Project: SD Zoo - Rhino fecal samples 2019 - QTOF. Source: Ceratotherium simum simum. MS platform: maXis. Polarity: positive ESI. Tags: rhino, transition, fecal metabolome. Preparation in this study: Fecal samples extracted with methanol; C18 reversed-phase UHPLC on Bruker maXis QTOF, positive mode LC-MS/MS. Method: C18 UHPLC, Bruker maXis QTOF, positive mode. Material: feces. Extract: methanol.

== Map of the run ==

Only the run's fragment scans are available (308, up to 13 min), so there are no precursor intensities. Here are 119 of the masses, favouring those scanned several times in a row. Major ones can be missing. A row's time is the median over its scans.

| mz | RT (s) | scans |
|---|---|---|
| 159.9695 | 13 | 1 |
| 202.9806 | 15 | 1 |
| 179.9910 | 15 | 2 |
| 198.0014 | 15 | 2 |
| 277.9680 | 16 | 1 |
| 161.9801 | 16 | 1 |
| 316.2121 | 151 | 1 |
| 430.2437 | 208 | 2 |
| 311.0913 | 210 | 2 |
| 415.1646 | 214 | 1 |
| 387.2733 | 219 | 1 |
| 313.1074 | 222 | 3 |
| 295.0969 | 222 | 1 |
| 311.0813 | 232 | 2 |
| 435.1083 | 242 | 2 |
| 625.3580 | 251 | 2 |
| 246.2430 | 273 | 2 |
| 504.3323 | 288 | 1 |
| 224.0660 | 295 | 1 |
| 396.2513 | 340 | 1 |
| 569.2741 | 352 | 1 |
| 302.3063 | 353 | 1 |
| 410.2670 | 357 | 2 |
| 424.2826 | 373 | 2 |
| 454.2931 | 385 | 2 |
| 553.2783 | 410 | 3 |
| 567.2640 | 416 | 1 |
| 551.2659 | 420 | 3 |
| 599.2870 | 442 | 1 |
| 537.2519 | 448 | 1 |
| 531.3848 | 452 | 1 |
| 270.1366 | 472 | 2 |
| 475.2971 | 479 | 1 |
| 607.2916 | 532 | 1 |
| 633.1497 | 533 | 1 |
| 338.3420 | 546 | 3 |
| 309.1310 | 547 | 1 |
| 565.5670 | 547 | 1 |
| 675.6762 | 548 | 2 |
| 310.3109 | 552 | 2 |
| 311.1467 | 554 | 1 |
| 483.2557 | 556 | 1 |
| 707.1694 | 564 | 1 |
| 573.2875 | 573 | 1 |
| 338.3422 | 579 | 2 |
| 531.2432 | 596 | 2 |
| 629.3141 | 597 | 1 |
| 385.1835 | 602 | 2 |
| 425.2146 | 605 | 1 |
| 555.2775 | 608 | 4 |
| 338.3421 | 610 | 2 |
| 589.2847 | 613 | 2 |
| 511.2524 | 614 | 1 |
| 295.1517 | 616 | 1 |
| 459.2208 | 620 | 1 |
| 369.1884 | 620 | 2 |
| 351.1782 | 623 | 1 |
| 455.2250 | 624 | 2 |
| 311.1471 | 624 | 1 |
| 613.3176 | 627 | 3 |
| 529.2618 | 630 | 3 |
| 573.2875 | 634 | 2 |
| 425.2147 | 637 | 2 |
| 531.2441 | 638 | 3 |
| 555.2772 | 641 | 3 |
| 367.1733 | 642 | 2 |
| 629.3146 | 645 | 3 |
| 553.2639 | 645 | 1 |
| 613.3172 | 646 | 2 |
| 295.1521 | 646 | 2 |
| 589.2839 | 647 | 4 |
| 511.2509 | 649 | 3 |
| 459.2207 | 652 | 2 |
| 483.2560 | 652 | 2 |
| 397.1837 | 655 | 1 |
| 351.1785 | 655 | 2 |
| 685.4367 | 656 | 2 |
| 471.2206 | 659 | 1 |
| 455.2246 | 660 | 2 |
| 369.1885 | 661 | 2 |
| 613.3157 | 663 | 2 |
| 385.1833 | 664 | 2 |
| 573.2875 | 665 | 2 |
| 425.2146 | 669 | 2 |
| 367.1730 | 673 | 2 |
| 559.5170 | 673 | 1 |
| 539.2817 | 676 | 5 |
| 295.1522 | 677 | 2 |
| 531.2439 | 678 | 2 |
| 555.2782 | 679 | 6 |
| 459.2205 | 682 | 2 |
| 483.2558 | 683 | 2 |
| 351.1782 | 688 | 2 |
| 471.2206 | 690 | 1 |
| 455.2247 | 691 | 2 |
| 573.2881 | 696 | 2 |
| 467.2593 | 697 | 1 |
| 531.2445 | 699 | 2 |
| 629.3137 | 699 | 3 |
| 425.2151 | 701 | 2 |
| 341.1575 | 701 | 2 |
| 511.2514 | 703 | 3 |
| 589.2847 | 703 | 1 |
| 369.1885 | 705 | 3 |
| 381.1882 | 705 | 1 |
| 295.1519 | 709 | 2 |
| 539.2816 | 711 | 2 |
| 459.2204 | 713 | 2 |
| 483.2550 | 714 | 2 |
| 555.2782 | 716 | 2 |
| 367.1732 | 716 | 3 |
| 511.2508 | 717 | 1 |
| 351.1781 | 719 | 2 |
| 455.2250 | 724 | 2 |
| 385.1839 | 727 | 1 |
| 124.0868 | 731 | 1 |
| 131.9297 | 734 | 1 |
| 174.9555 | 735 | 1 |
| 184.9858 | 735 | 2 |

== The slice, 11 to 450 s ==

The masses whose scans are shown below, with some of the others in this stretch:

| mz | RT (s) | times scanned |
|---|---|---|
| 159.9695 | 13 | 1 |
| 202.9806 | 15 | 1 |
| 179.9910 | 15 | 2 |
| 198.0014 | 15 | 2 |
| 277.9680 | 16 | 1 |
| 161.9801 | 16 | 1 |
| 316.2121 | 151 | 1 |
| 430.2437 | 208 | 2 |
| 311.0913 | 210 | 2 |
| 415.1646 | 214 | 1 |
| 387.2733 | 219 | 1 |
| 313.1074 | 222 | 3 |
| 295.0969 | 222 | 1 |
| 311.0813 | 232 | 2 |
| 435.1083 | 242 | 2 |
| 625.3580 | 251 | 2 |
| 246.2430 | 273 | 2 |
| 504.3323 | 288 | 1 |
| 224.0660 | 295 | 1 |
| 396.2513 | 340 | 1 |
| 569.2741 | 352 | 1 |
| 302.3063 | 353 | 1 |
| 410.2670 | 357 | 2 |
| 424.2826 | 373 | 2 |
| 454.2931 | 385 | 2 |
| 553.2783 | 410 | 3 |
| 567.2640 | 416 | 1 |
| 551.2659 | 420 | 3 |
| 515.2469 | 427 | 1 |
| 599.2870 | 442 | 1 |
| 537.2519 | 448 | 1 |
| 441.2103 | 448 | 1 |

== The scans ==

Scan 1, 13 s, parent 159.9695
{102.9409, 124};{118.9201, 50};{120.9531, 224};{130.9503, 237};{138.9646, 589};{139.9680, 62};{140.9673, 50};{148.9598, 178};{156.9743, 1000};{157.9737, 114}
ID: Likely inorganic or metal-containing ion. Estimated probability 0.80.

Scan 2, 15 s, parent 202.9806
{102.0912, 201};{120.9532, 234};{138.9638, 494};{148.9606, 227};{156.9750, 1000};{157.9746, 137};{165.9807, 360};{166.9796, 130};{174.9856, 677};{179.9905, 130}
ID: Likely inorganic or metal-containing ion. Estimated probability 0.80.

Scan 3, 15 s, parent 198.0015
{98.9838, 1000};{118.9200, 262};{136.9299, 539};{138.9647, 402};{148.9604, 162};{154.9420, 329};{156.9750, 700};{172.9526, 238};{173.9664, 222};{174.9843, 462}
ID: Likely inorganic or metal-containing ion. Estimated probability 0.80.

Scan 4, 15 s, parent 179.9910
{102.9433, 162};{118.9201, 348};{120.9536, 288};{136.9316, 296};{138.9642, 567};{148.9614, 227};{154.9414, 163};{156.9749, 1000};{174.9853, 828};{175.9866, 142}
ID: Likely inorganic or metal-containing ion. Estimated probability 0.80.

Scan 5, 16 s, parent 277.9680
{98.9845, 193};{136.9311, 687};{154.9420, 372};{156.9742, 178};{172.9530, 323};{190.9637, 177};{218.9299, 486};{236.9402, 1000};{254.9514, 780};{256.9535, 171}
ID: Likely inorganic or metal-containing ion. Estimated probability 0.80.

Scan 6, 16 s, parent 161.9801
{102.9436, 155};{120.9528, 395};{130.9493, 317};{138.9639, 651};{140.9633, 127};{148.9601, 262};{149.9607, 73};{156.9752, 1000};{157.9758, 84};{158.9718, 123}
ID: Likely inorganic or metal-containing ion. Estimated probability 0.80.

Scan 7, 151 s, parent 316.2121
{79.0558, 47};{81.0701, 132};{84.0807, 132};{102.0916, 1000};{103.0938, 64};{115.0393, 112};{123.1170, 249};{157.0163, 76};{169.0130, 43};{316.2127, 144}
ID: C16H30NO5+; most likely C16H29NO5 as [M+H]+. No structure assigned. Estimated probability 0.90.
Candidates for C16H29NO5 [M+H]+, with the chance of each: COC(=O)CCC(=O)OCCN1C(C)(C)CC(O)CC1(C)C: 0.11; CC1(C)CC(OC(=O)CCCC(=O)O)CC(C)(C)N1CCO (in silico): 0.03; COC(=O)CCC(=O)OC1CC(C)(C)N(CCO)C(C)(C)C1 (in silico): 0.03; other: 0.83
Annotated peaks: 316.2127 precursor; 123.1170 C9H15+ (C7H15NO5 lost); 115.0393 C5H7O3+; 102.0916 C5H12NO+; 84.0807 C5H10N+; 81.0701 C6H9+

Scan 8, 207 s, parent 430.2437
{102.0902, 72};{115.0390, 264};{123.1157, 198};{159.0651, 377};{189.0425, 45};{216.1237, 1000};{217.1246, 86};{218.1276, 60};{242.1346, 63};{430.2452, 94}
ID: Likely COC(=O)CCC(=O)OCCN1C(C)(C)CC(OC(=O)CCC(=O)OC)CC1(C)C (C21H35NO8, [M+H]+). Estimated probability 0.78. Class: Carboxylic acids and derivatives.
Candidates for C21H35NO8 [M+H]+, with the chance of each: COC(=O)CCC(=O)OCCN1C(C)(C)CC(OC(=O)CCC(=O)OC)CC1(C)C: 0.78; other: 0.22
Annotated peaks: 430.2452 precursor; 216.1237 C10H18NO4+; 159.0651 C7H11O4+ (piece *CCOC(=O)CCC(=O)OC); 123.1157 C9H15+; 115.0390 C5H7O3+ (piece *C(=O)CCC(=O)OC); 102.0902 C5H12NO+

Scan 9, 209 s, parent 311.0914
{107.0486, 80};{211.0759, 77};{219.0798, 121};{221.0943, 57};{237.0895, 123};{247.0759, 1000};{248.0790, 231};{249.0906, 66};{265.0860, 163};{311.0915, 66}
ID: C18H15O5+; most likely C18H14O5 as [M+H]+. No structure assigned. Estimated probability 0.88.
Annotated peaks: 311.0915 precursor; 265.0860 C17H13O3+ (CH2O2 lost); 249.0906 C17H13O2+ (CH2O3 lost); 247.0759 C17H11O2+ (CH2O2 + H2O lost); 237.0895 C16H13O2+ (C2H2O3 lost); 219.0798 C16H11O+ (C2H4O4 lost); 211.0759 C14H11O2+ (C4H4O3 lost); 107.0486 C7H7O+

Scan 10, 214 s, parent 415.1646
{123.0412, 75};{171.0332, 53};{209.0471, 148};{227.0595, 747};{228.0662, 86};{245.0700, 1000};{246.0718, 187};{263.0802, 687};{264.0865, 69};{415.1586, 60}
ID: Candidate ion formulas, none certain: C17H27N4O6S+, score 0.10. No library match.

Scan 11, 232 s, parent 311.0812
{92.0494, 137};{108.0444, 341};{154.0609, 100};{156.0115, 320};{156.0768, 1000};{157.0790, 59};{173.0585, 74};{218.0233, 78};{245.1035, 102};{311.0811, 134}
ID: Likely Sulfadimethoxine, COc1cc(NS(=O)(=O)c2ccc(N)cc2)nc(OC)n1 (C12H14N4O4S, [M+H]+). Estimated probability 0.79.
Candidates for C12H14N4O4S [M+H]+, with the chance of each: Sulfadimethoxine, COc1cc(NS(=O)(=O)c2ccc(N)cc2)nc(OC)n1: 0.79; sulphamoprine, COc1cc(OC)nc(NS(=O)(=O)c2ccc(N)cc2)n1: 0.09; Sulfadoxine, COc1ncnc(NS(=O)(=O)c2ccc(N)cc2)c1OC: 0.05; other: 0.07
Annotated peaks: 311.0811 precursor; 245.1035 C12H13N4O2+ (H2O2S lost); 218.0233 C6H8N3O4S+ (piece *S(=O)(=O)Nc1cc(OC)nc(OC)n1); 156.0768 C6H10N3O2+ (piece *Nc1cc(OC)nc(OC)n1); 156.0115 C6H6NO2S+ (piece *S(=O)(=O)c1ccc(N)cc1); 154.0609 C6H8N3O2+ (piece *Nc1cc(OC)nc(OC)n1); 108.0444 C6H6NO+; 92.0494 C6H6N+ (piece *c1ccc(N)cc1)

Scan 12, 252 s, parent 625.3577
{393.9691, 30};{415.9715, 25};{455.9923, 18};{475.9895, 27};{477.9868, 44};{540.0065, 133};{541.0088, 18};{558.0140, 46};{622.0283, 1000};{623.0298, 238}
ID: Composition C34H49N4O7+; not identified further. This scan alone may not settle the call. Some main peaks are unassigned, so the spectrum may be mixed.

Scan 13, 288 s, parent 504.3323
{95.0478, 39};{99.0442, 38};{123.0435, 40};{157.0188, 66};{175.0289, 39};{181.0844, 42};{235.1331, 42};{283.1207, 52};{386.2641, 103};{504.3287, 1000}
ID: Tentative composition C27H47NNaO6+. This scan alone may not settle the call. Estimated probability 0.72.
Annotated peaks: 504.3287 precursor; 99.0442 C5H7O2+; 95.0478 C4H8NaO+

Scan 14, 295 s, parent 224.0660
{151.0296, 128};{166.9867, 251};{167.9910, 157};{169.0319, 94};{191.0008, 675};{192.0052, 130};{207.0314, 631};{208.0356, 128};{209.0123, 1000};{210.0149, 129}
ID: Likely metal adduct ion. Estimated probability 0.54.

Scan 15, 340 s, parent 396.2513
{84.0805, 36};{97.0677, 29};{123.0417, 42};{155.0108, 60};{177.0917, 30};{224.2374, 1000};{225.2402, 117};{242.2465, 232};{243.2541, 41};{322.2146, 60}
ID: C18H39NO6P+; most likely C18H38NO6P as [M+H]+. No structure assigned. Estimated probability 0.80.
Annotated peaks: 322.2146 C15H33NO4P+ (C3H6O2 lost); 242.2465 C15H32NO+ (C3H7O5P lost); 224.2374 C15H30N+ (C3H9O6P lost); 155.0108 C3H8O5P+

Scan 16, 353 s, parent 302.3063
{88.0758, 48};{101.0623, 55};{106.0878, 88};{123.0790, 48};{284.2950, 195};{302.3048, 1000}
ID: Composition C18H40NO2+; not identified further. This scan alone may not settle the call. Estimated probability 0.96.
Candidates, with the chance of each: stearic acid, CCCCCCCCCCCCCCCCCC(=O)O as [M+NH4]+: 0.27; 2,2'-(Tetradecylimino)diethanol, CCCCCCCCCCCCCCN(CCO)CCO as [M+H]+: 0.05; other: 0.68
Annotated peaks: 302.3048 precursor; 284.2950 C18H38NO+ (H2O lost); 88.0758 C4H10NO+

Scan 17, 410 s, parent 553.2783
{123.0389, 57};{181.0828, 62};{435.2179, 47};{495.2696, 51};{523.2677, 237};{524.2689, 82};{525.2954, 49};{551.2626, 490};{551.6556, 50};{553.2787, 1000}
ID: Tentative composition C30H42NaO8+. This scan alone may not settle the call.

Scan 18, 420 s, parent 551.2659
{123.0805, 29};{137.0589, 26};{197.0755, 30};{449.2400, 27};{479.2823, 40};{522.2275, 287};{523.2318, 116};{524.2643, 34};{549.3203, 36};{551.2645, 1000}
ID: C33H35N4O4+; most likely C33H34N4O4 as [M+H]+. No structure assigned. This scan alone may not settle the call. Estimated probability 0.71.
Candidates for C33H34N4O4 [M+H]+, with the chance of each: CCCC1=C(C)c2cc3nc(cc4[nH]c(cc5[nH]c6c(c1n2)C(=O)OC(=O)c6c5C)C(CC)C4C)C(C(C)=O)=C3C: 0.12; CCC1=C(C)C2=NC1=CC1=NC3=C(C(=O)OC(=O)C3=C1C)C1=NC(=CC3=NC(=C2)C(CC)=C3C)C(C)C1CCCO (in silico): 0.03; other: 0.85
Annotated peaks: 551.2645 precursor; 479.2823 C31H35N4O+ (C2O3 lost); 123.0805 C8H11O+

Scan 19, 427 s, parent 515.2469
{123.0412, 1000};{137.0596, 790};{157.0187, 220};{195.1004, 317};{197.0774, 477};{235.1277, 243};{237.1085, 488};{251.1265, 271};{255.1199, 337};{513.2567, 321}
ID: C23H40NaO11+; most likely C23H40O11 as [M+Na]+. No structure assigned. This scan alone may not settle the call. Estimated probability 0.70.

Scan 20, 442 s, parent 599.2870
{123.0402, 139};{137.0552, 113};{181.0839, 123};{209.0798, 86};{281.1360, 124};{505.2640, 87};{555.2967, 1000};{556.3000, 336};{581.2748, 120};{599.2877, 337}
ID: Tentative composition C34H39N4O6+. Estimated probability 0.59.
Candidates for C34H38N4O6 [M+H]+, with the chance of each: C=Cc1c2[nH]c(c1C)C=C1NC(=C(CC(=O)O)c3[nH]c(c(C)c3C(=O)O)C=c3[nH]c(c(C)c3CC)=C2)C(CCC(=O)O)C1C: 0.31; other: 0.69
Annotated peaks: 599.2877 precursor; 581.2748 C34H37N4O5+ (H2O lost); 555.2967 C33H39N4O4+ (CO2 lost); 505.2640 C32H33N4O2+ (C2H6O4 lost)

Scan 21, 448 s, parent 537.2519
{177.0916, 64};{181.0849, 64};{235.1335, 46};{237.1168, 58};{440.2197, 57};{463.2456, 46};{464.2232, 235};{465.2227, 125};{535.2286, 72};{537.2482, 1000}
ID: C32H33N4O4+; most likely C32H32N4O4 as [M+H]+. No structure assigned. This scan alone may not settle the call. Estimated probability 0.73.
Candidates for C32H32N4O4 [M+H]+, with the chance of each: C=Cc1c(C)c2cc3nc(cc4[nH]c(cc5nc(cc1[nH]2)C(C)=C5CC)c(C)c4C(=O)O)C(CCC(=O)O)=C3C: 0.08; CCC1=C(C)C2=CC3=NC(=CC4=NC(=CC5=NC(=CC1=N2)C(C)=C5)C(C)=C4CCC(=O)O)C(CCC(=O)O)=C3C: 0.04; other: 0.88
Annotated peaks: 537.2482 precursor; 464.2232 C31H30NO3+ (CH3N3O lost); 440.2197 C29H30NO3+ (C3H3N3O lost)

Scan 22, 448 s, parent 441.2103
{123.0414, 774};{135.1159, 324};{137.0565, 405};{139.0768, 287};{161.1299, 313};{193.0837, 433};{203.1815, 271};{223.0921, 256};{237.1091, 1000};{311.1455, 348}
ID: C20H34NaO9+; most likely C20H34O9 as [M+Na]+. No structure assigned. This scan alone may not settle the call. Estimated probability 0.78.
Annotated peaks: 311.1455 C14H24NaO6+ (C6H10O3 lost); 139.0768 C8H11O2+; 135.1159 C10H15+

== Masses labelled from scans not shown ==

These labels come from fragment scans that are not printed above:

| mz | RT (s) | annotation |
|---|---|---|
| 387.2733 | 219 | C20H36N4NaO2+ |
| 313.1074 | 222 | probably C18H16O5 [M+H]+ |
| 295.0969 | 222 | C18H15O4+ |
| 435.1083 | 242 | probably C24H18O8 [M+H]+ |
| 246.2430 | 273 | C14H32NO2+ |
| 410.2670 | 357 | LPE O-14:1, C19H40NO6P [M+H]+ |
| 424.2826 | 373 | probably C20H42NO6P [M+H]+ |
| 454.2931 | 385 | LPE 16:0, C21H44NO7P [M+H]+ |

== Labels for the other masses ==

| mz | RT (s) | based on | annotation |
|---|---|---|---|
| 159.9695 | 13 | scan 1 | probably an inorganic or metal-containing ion |
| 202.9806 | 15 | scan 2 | probably an inorganic or metal-containing ion |
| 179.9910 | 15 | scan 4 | probably an inorganic or metal-containing ion |
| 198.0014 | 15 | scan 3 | probably an inorganic or metal-containing ion |
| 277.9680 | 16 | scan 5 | probably an inorganic or metal-containing ion |
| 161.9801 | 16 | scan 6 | probably an inorganic or metal-containing ion |
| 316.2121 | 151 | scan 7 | probably C16H29NO5 [M+H]+ |
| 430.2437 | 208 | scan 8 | likely COC(=O)CCC(=O)OCCN1C(C)(C)CC(OC(=O)CCC(=O)OC)CC1(C)C, C21H35NO8 [M+H]+, usually a lab contaminant |
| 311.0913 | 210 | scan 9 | probably C18H14O5 [M+H]+ |
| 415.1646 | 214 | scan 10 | no label |
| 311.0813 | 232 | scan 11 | likely Sulfadimethoxine, C12H14N4O4S [M+H]+, often an added standard |
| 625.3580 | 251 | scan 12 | probably C34H49N4O7+ (the spectrum may be mixed) |
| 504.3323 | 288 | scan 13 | tentatively C27H47NNaO6+ |
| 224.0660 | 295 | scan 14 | probably a metal adduct ion |
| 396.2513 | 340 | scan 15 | probably C18H38NO6P [M+H]+ |
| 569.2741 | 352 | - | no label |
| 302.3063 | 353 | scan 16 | probably C18H40NO2+ |
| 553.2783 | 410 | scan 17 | tentatively C30H42NaO8+ |
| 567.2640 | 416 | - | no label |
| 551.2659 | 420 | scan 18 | probably C33H34N4O4 [M+H]+ |
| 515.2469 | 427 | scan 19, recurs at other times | probably C23H40O11 [M+Na]+ (perhaps background, or a peak's tail) |
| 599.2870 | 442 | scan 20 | tentatively C34H39N4O6+ |
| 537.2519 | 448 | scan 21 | probably C32H32N4O4 [M+H]+ |
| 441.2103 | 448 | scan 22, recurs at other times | probably C20H34O9 [M+Na]+ (perhaps background, or a peak's tail) |